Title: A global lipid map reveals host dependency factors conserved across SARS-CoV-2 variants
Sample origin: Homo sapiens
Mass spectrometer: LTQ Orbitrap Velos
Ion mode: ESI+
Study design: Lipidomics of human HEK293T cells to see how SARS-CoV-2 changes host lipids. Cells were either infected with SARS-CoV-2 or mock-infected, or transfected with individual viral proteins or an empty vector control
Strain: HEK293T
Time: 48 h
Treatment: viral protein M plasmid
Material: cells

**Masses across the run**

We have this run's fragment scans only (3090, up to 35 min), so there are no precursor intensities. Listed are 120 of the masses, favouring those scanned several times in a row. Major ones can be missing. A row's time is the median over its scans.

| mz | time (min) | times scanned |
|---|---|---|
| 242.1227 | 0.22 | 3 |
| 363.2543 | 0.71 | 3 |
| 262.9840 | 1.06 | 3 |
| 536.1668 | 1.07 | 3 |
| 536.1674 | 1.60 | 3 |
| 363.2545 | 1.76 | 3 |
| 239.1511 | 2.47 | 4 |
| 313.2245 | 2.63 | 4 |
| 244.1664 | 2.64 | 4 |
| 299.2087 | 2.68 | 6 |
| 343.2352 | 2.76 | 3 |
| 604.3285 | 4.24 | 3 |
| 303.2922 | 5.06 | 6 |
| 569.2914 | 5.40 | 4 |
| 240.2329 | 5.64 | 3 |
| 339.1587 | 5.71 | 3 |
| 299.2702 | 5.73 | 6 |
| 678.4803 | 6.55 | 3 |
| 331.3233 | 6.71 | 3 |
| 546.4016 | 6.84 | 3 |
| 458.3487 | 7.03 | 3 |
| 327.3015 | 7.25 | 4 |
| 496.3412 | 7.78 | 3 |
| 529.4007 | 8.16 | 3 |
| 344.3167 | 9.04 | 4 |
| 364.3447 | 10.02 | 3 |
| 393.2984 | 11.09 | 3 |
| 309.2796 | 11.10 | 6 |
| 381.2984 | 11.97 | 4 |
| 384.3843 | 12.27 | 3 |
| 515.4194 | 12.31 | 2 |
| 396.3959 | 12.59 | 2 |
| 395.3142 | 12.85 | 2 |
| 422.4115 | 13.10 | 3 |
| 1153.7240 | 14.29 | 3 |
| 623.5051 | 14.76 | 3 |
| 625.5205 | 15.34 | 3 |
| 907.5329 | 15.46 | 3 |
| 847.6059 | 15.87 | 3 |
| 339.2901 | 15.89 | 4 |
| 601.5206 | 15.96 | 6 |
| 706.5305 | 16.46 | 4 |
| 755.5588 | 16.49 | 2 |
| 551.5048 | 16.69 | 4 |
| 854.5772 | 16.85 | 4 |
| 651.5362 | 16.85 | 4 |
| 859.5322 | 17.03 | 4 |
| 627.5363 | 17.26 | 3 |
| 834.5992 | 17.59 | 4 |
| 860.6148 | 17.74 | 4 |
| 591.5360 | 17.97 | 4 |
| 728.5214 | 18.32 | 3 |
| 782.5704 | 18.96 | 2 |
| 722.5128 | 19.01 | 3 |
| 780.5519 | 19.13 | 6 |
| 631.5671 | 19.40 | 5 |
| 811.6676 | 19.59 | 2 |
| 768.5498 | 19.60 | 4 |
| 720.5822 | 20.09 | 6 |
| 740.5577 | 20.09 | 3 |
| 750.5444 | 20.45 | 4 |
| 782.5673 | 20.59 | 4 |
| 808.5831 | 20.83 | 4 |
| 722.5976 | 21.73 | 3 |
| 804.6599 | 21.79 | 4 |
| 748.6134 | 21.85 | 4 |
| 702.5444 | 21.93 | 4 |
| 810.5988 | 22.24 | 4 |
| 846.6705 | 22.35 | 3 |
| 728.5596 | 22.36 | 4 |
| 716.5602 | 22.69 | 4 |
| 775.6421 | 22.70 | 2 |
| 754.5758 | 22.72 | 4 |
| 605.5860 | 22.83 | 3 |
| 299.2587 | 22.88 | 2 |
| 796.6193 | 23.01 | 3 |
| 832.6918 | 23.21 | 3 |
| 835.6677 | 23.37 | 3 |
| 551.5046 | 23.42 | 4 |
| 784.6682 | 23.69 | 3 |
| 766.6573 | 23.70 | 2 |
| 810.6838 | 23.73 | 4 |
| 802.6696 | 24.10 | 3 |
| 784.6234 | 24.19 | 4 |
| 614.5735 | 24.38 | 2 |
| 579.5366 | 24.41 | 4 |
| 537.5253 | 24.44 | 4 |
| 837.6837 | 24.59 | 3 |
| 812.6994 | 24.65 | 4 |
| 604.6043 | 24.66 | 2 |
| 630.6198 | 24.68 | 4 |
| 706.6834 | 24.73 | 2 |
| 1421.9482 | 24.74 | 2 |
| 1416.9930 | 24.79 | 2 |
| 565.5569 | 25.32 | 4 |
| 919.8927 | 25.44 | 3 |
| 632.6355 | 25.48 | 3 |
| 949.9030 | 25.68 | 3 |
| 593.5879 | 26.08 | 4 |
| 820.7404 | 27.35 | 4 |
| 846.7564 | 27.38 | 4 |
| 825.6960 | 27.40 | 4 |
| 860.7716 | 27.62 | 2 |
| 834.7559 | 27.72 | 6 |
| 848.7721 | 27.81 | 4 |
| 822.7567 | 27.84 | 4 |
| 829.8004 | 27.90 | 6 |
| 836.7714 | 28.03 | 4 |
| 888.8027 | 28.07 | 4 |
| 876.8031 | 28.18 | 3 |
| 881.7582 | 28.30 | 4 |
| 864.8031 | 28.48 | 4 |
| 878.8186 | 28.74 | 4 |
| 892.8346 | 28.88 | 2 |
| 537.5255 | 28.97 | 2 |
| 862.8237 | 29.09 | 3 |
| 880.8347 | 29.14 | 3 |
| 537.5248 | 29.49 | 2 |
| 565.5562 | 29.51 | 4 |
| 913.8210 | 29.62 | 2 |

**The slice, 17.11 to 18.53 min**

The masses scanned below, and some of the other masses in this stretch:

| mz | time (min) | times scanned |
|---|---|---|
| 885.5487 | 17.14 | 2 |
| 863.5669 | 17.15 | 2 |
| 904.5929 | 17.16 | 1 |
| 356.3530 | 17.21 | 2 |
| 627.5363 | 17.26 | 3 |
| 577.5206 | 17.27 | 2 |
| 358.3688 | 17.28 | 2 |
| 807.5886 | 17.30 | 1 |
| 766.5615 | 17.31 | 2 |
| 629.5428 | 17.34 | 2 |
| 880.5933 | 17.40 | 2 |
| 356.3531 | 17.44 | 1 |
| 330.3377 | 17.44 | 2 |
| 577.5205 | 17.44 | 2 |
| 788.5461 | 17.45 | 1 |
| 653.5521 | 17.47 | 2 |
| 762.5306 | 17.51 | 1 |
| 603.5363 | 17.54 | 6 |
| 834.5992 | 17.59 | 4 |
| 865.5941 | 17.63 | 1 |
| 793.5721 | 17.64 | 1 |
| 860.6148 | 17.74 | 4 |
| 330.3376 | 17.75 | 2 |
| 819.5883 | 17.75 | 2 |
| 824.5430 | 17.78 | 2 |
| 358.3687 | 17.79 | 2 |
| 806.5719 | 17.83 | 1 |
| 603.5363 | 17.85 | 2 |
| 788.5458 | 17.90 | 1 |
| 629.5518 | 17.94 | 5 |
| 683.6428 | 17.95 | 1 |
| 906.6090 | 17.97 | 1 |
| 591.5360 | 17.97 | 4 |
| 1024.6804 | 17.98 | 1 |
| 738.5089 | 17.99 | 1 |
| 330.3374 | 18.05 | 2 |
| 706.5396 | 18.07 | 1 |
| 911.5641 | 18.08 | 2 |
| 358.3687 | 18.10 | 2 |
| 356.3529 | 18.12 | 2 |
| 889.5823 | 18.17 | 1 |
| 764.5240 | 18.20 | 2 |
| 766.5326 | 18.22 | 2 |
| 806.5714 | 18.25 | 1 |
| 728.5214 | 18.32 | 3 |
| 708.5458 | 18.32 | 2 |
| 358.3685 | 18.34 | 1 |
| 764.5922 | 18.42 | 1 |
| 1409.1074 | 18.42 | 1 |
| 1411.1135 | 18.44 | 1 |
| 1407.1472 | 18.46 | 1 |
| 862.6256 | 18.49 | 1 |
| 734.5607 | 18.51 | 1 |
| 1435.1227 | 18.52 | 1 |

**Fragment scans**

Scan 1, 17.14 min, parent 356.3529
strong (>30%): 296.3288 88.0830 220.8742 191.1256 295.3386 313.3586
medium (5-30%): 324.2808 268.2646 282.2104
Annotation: Ion formula probably C22H46NO2+. Much of the strong signal is not assigned to this ion.

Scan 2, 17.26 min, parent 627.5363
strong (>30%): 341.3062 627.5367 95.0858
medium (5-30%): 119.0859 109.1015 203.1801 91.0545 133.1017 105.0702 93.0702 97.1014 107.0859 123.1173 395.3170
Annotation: Ion formula probably C41H71O4+.
Fragment ions: m/z 91.0545 C7H7+; m/z 93.0702 C7H9+; m/z 95.0858 C7H11+; m/z 97.1014 C7H13+; m/z 105.0702 C8H9+; m/z 107.0859 C8H11+; m/z 109.1015 C8H13+; m/z 119.0859 C9H11+; m/z 123.1173 C9H15+; m/z 133.1017 C10H13+; m/z 203.1801 C15H23+; m/z 341.3062 C21H41O3+; m/z 395.3170 C24H43O4+; m/z 627.5367 precursor

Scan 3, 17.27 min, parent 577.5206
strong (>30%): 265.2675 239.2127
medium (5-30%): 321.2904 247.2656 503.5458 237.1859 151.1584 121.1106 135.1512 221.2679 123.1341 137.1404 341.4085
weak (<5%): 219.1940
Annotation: Ion formula C37H69O4+; adduct and structure open. This scan alone may not settle the call. Much of the strong signal is not assigned to this ion.

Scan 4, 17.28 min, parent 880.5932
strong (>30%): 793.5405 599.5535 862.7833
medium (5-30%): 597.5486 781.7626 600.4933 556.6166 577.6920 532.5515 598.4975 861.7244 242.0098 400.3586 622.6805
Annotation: Ion formula probably C45H87NO13P+.

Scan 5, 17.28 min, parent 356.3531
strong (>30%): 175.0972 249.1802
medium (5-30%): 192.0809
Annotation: Ion formula C22H46NO2+; adduct and structure open.

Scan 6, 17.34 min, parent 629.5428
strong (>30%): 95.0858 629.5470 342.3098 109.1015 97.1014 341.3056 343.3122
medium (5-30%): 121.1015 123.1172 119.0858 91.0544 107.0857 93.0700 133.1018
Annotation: Small ions: 133.1018 C10H13+, 123.1172 C9H15+, 121.1015 C9H13+, 119.0858 C9H11+, 109.1015 C8H13+, 107.0857 C8H11+, 97.1014 C7H13+, 95.0858 C7H11+, 93.0700 C7H9+, 91.0544 C7H7+. Commonly read as 91.0544 (benzyl or tropylium), though other structures fit. No formula scored well. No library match.

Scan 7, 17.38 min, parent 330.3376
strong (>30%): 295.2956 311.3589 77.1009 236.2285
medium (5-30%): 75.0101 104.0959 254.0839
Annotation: Ion formula probably C20H44NO2+. Much of the strong signal is not assigned to this ion.

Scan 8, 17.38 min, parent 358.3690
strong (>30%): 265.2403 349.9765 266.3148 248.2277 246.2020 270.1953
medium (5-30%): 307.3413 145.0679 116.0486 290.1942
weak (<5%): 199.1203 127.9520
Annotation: Ion formula probably C22H48NO2+. Much of the strong signal is not assigned to this ion.

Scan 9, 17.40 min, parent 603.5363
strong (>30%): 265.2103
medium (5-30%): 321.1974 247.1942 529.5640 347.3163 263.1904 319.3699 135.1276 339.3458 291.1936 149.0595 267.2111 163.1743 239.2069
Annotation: Ion formula probably C39H71O4+. This scan alone may not settle the call. Much of the strong signal is not assigned to this ion.

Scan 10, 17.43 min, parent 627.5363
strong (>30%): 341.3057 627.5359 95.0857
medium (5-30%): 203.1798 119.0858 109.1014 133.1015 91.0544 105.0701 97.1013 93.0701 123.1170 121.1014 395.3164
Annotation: Ion formula probably C41H71O4+.
Fragment ions: m/z 91.0544 C7H7+; m/z 93.0701 C7H9+; m/z 95.0857 C7H11+; m/z 97.1013 C7H13+; m/z 105.0701 C8H9+; m/z 109.1014 C8H13+; m/z 119.0858 C9H11+; m/z 121.1014 C9H13+; m/z 123.1170 C9H15+; m/z 133.1015 C10H13+; m/z 203.1798 C15H23+; m/z 341.3057 C21H41O3+; m/z 395.3164 C24H43O4+; m/z 627.5359 precursor

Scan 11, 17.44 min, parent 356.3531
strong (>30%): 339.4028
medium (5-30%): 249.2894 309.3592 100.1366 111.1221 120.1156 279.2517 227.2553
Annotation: Ion formula C22H46NO2+; adduct and structure open. Much of the strong signal is not assigned to this ion.

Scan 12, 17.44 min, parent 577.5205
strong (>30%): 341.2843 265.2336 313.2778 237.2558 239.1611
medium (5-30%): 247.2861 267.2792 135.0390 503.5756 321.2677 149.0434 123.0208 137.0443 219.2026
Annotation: Ion formula probably C37H69O4+. This scan alone may not settle the call. Much of the strong signal is not assigned to this ion.

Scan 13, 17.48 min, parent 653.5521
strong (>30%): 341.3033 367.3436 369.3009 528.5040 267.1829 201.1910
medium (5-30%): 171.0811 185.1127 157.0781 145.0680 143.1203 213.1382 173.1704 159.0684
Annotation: Ion formula C43H73O4+; adduct and structure open. This scan alone may not settle the call. Much of the strong signal is not assigned to this ion.

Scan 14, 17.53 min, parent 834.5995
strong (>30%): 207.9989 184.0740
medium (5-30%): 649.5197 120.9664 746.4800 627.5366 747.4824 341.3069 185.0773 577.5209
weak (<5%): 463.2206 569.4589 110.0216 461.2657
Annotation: Ion formula probably C48H85NO8P+.

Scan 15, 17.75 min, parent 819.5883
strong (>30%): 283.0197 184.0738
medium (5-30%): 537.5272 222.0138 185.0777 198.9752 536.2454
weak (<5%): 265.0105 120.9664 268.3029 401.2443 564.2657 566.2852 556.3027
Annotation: Ion formula C43H84N2O10P+; adduct and structure open. This ion alone may not settle the call.

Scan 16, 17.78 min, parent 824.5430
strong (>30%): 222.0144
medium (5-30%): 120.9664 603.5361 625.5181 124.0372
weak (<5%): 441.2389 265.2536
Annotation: Ion C43H80NNaO10P+, likely [M+Na]+ of C43H80NO10P; structure open. Confidence 0.96.
Possible structures for C43H80NO10P [M+Na]+ (probability): CCCCCCCCC=CCCCCCCCC(=O)OCC(COP(=O)(O)OCC(N)C(=O)OC)OC(=O)CCCCCCCC=CCCCCCCCC: 0.25; CCCCCCCCC=CCCCCCCCC(=O)OCC(COP(=O)(O)OCCNCC(=O)O)OC(=O)CCCCCCCC=CCCCCCCCC (in silico): 0.05; none of these: 0.70
Fragment ions: m/z 124.0372 C4H7NNaO2+; m/z 222.0144 C4H10NNaO6P+

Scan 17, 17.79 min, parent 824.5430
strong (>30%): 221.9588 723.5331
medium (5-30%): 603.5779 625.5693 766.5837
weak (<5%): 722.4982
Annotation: Ion formula C43H80NNaO10P+; adduct and structure open. This scan alone may not settle the call. Much of the strong signal is not assigned to this ion.

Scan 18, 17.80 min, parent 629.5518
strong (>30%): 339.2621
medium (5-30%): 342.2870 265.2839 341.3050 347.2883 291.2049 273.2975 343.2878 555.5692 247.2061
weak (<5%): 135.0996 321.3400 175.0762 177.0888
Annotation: Ion formula C41H73O4+; adduct and structure open. This scan alone may not settle the call. Much of the strong signal is not assigned to this ion.

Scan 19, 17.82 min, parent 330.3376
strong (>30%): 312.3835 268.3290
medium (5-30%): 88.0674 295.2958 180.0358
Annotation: Ion formula probably C20H44NO2+. Much of the strong signal is not assigned to this ion.

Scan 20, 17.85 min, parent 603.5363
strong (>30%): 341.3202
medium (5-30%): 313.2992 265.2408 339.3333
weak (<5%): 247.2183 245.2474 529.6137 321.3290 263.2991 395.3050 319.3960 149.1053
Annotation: Ion formula probably C39H71O4+.
Fragment ions: m/z 341.3202 C25H41+

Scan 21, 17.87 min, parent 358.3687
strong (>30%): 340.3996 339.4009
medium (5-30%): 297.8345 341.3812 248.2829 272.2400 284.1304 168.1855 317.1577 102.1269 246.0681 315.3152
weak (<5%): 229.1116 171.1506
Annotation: Ion formula probably C22H48NO2+.

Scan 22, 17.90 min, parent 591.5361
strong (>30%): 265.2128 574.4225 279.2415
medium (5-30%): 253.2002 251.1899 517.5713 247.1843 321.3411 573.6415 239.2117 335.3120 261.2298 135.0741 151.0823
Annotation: Ion formula probably C38H71O4+. This scan alone may not settle the call. Much of the strong signal is not assigned to this ion.

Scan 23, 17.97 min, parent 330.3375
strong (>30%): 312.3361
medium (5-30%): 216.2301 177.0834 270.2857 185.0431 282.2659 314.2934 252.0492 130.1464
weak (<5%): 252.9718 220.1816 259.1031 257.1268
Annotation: Ion formula probably C20H44NO2+. Much of the strong signal is not assigned to this ion.

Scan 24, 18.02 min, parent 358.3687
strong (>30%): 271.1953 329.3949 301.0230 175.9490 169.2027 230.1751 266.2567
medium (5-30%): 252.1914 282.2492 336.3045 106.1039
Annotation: Ion formula probably C22H48NO2+.

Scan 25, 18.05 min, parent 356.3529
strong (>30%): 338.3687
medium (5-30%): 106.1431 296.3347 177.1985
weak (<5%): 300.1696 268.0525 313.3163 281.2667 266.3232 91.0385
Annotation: Ion formula C22H46NO2+; adduct and structure open. Much of the strong signal is not assigned to this ion.

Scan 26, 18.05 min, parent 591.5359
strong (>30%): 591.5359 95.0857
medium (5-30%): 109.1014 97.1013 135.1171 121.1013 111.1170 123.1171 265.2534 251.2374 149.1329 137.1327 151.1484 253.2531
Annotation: Ion C38H71O4+, likely [M+H-H2O]+ of C38H72O5; structure open. Confidence 0.95.
Fragment ions: m/z 95.0857 C7H11+; m/z 97.1013 C7H13+; m/z 109.1014 C8H13+; m/z 111.1170 C8H15+; m/z 121.1013 C9H13+; m/z 123.1171 C9H15+; m/z 135.1171 C10H15+; m/z 137.1327 C10H17+; m/z 149.1329 C11H17+; m/z 151.1484 C11H19+; m/z 251.2374 C17H31O+; m/z 253.2531 C17H33O+; m/z 265.2534 C18H33O+; m/z 591.5359 precursor

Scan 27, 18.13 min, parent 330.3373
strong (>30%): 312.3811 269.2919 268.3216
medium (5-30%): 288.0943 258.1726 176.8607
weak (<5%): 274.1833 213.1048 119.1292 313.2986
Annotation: Ion formula C20H44NO2+; adduct and structure open. This scan alone may not settle the call. Much of the strong signal is not assigned to this ion.

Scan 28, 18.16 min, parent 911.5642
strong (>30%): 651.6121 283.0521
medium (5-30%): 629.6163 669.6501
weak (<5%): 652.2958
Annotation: Ion formula probably C47H85NaO13P+. This scan alone may not settle the call.

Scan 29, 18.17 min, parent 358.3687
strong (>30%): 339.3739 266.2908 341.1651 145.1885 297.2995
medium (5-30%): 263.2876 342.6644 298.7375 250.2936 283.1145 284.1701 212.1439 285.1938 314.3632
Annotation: Ion formula probably C22H48NO2+.

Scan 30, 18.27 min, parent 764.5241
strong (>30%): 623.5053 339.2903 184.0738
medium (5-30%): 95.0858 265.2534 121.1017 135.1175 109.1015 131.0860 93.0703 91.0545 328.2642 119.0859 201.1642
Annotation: Ion formula C43H75NO8P+; adduct and structure open. Confidence 1.00. Class: Glycerophospholipids.
Fragment ions: m/z 91.0545 C7H7+; m/z 93.0703 C7H9+; m/z 95.0858 C7H11+; m/z 109.1015 C8H13+; m/z 119.0859 C9H11+; m/z 121.1017 C9H13+; m/z 131.0860 C10H11+; m/z 135.1175 C10H15+; m/z 184.0738 C5H15NO4P+; m/z 201.1642 C15H21+; m/z 265.2534 C18H33O+; m/z 328.2642 C22H34NO+; m/z 339.2903 C21H39O3+; m/z 623.5053 C41H67O4+

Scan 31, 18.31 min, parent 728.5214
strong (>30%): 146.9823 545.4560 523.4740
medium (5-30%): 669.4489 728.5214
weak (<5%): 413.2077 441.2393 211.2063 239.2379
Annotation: Ion C38H76NNaO8P+, likely [M+Na]+ of C38H76NO8P; structure open. Confidence 0.90. Class: Glycerophospholipids.
Fragment ions: m/z 146.9823 C2H5NaO4P+; m/z 523.4740 C33H63O4+; m/z 669.4489 C35H67NaO8P+ (C3H9N lost); m/z 728.5214 precursor

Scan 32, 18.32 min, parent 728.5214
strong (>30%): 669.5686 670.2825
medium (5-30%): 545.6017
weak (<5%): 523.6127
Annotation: Ion formula C38H76NNaO8P+; adduct and structure open. This scan alone may not settle the call. Much of the strong signal is not assigned to this ion.

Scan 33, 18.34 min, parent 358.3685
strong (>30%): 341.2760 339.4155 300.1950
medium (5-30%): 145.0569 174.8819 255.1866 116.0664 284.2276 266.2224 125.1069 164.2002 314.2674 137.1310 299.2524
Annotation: Ion formula probably C22H48NO2+. Much of the strong signal is not assigned to this ion.

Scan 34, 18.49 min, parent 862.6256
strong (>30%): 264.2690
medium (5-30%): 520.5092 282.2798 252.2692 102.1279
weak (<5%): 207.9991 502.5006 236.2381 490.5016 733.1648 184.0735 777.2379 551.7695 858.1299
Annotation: Ion C46H88NO13+, likely [M+H]+ of C46H87NO13; structure open. Confidence 0.96.
Fragment ions: m/z 102.1279 C6H16N+; m/z 252.2692 C17H34N+; m/z 264.2690 C18H34N+; m/z 282.2798 C18H36NO+; m/z 502.5006 C34H64NO+; m/z 520.5092 C34H66NO2+

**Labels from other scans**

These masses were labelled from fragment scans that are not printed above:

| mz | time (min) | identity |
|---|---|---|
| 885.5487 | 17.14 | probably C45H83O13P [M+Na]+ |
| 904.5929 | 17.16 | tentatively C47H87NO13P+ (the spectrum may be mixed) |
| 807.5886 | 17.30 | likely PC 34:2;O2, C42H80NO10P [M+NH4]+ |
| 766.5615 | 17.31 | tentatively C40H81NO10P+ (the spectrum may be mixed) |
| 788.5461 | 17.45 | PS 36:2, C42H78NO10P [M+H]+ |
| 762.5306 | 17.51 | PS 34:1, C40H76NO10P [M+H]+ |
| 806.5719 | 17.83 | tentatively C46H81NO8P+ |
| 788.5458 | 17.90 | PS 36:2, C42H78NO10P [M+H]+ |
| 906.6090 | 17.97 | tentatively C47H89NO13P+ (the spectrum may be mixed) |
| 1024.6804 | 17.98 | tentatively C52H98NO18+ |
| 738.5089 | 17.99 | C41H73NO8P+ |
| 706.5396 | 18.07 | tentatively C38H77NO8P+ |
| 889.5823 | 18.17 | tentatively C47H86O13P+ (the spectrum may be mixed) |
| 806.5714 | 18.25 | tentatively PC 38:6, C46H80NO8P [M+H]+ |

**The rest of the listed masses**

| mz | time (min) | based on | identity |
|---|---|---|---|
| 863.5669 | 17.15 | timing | probably [M+H]+ of the molecule that gives 885.5487 (C45H83O13P) |
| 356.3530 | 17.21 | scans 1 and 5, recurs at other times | tentatively C22H46NO2+ (the spectrum may be mixed) (perhaps background, or a peak's tail) |
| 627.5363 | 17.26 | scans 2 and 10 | tentatively C41H71O4+ |
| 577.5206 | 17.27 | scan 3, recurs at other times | probably C37H69O4+ (the spectrum may be mixed) (perhaps background, or a peak's tail) |
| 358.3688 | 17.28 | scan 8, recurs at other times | tentatively C22H48NO2+ (the spectrum may be mixed) (perhaps background, or a peak's tail) |
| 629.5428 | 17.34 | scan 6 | no label |
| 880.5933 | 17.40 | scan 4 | tentatively C45H87NO13P+ |
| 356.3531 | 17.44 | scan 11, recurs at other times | probably C22H46NO2+ (the spectrum may be mixed) (perhaps background, or a peak's tail) |
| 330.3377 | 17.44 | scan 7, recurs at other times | tentatively C20H44NO2+ (the spectrum may be mixed) (perhaps background, or a peak's tail) |
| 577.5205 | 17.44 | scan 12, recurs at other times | tentatively C37H69O4+ (the spectrum may be mixed) (perhaps background, or a peak's tail) |
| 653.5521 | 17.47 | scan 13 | probably C43H73O4+ (the spectrum may be mixed) |
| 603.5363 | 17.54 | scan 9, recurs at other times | tentatively C39H71O4+ (the spectrum may be mixed) (perhaps background, or a peak's tail) |
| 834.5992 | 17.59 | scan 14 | tentatively C48H85NO8P+ |
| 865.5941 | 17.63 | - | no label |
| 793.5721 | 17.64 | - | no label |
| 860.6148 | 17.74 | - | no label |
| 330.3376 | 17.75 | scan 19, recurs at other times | tentatively C20H44NO2+ (the spectrum may be mixed) (perhaps background, or a peak's tail) |
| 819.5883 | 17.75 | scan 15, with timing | probably [M+NH4]+ of the molecule that gives 824.5430 (C43H80NO10P) |
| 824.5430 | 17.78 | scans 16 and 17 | probably C43H80NO10P [M+Na]+ |
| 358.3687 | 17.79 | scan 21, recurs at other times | tentatively C22H48NO2+ (perhaps background, or a peak's tail) |
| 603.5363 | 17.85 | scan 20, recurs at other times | tentatively C39H71O4+ (perhaps background, or a peak's tail) |
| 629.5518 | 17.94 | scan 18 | probably C41H73O4+ (the spectrum may be mixed) |
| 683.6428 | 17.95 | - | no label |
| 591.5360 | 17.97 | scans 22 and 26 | probably C38H72O5 [M+H-H2O]+ |
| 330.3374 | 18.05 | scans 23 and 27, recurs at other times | tentatively C20H44NO2+ (the spectrum may be mixed) (perhaps background, or a peak's tail) |
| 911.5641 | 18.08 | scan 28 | tentatively C47H85NaO13P+ |
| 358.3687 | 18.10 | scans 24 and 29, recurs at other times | tentatively C22H48NO2+ (perhaps background, or a peak's tail) |
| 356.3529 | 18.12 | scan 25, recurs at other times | probably C22H46NO2+ (the spectrum may be mixed) (perhaps background, or a peak's tail) |
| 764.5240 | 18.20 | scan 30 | C43H75NO8P+ |
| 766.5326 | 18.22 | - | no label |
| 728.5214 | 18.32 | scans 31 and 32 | probably C38H76NO8P [M+Na]+ |
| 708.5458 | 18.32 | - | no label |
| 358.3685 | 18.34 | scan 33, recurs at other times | tentatively C22H48NO2+ (the spectrum may be mixed) (perhaps background, or a peak's tail) |
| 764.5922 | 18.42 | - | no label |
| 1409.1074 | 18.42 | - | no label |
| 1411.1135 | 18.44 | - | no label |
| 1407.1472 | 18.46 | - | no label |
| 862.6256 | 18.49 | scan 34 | probably C46H87NO13 [M+H]+ |
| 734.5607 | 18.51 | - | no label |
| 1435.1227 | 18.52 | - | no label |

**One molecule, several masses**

- At 17.14 min, 2 masses probably come from one molecule, C45H83O13P: 885.5487 [M+Na]+ and 863.5669 [M+H]+.
- At 17.78 min, 2 masses probably come from one molecule, C43H80NO10P: 824.5430 [M+Na]+ and 819.5883 [M+NH4]+.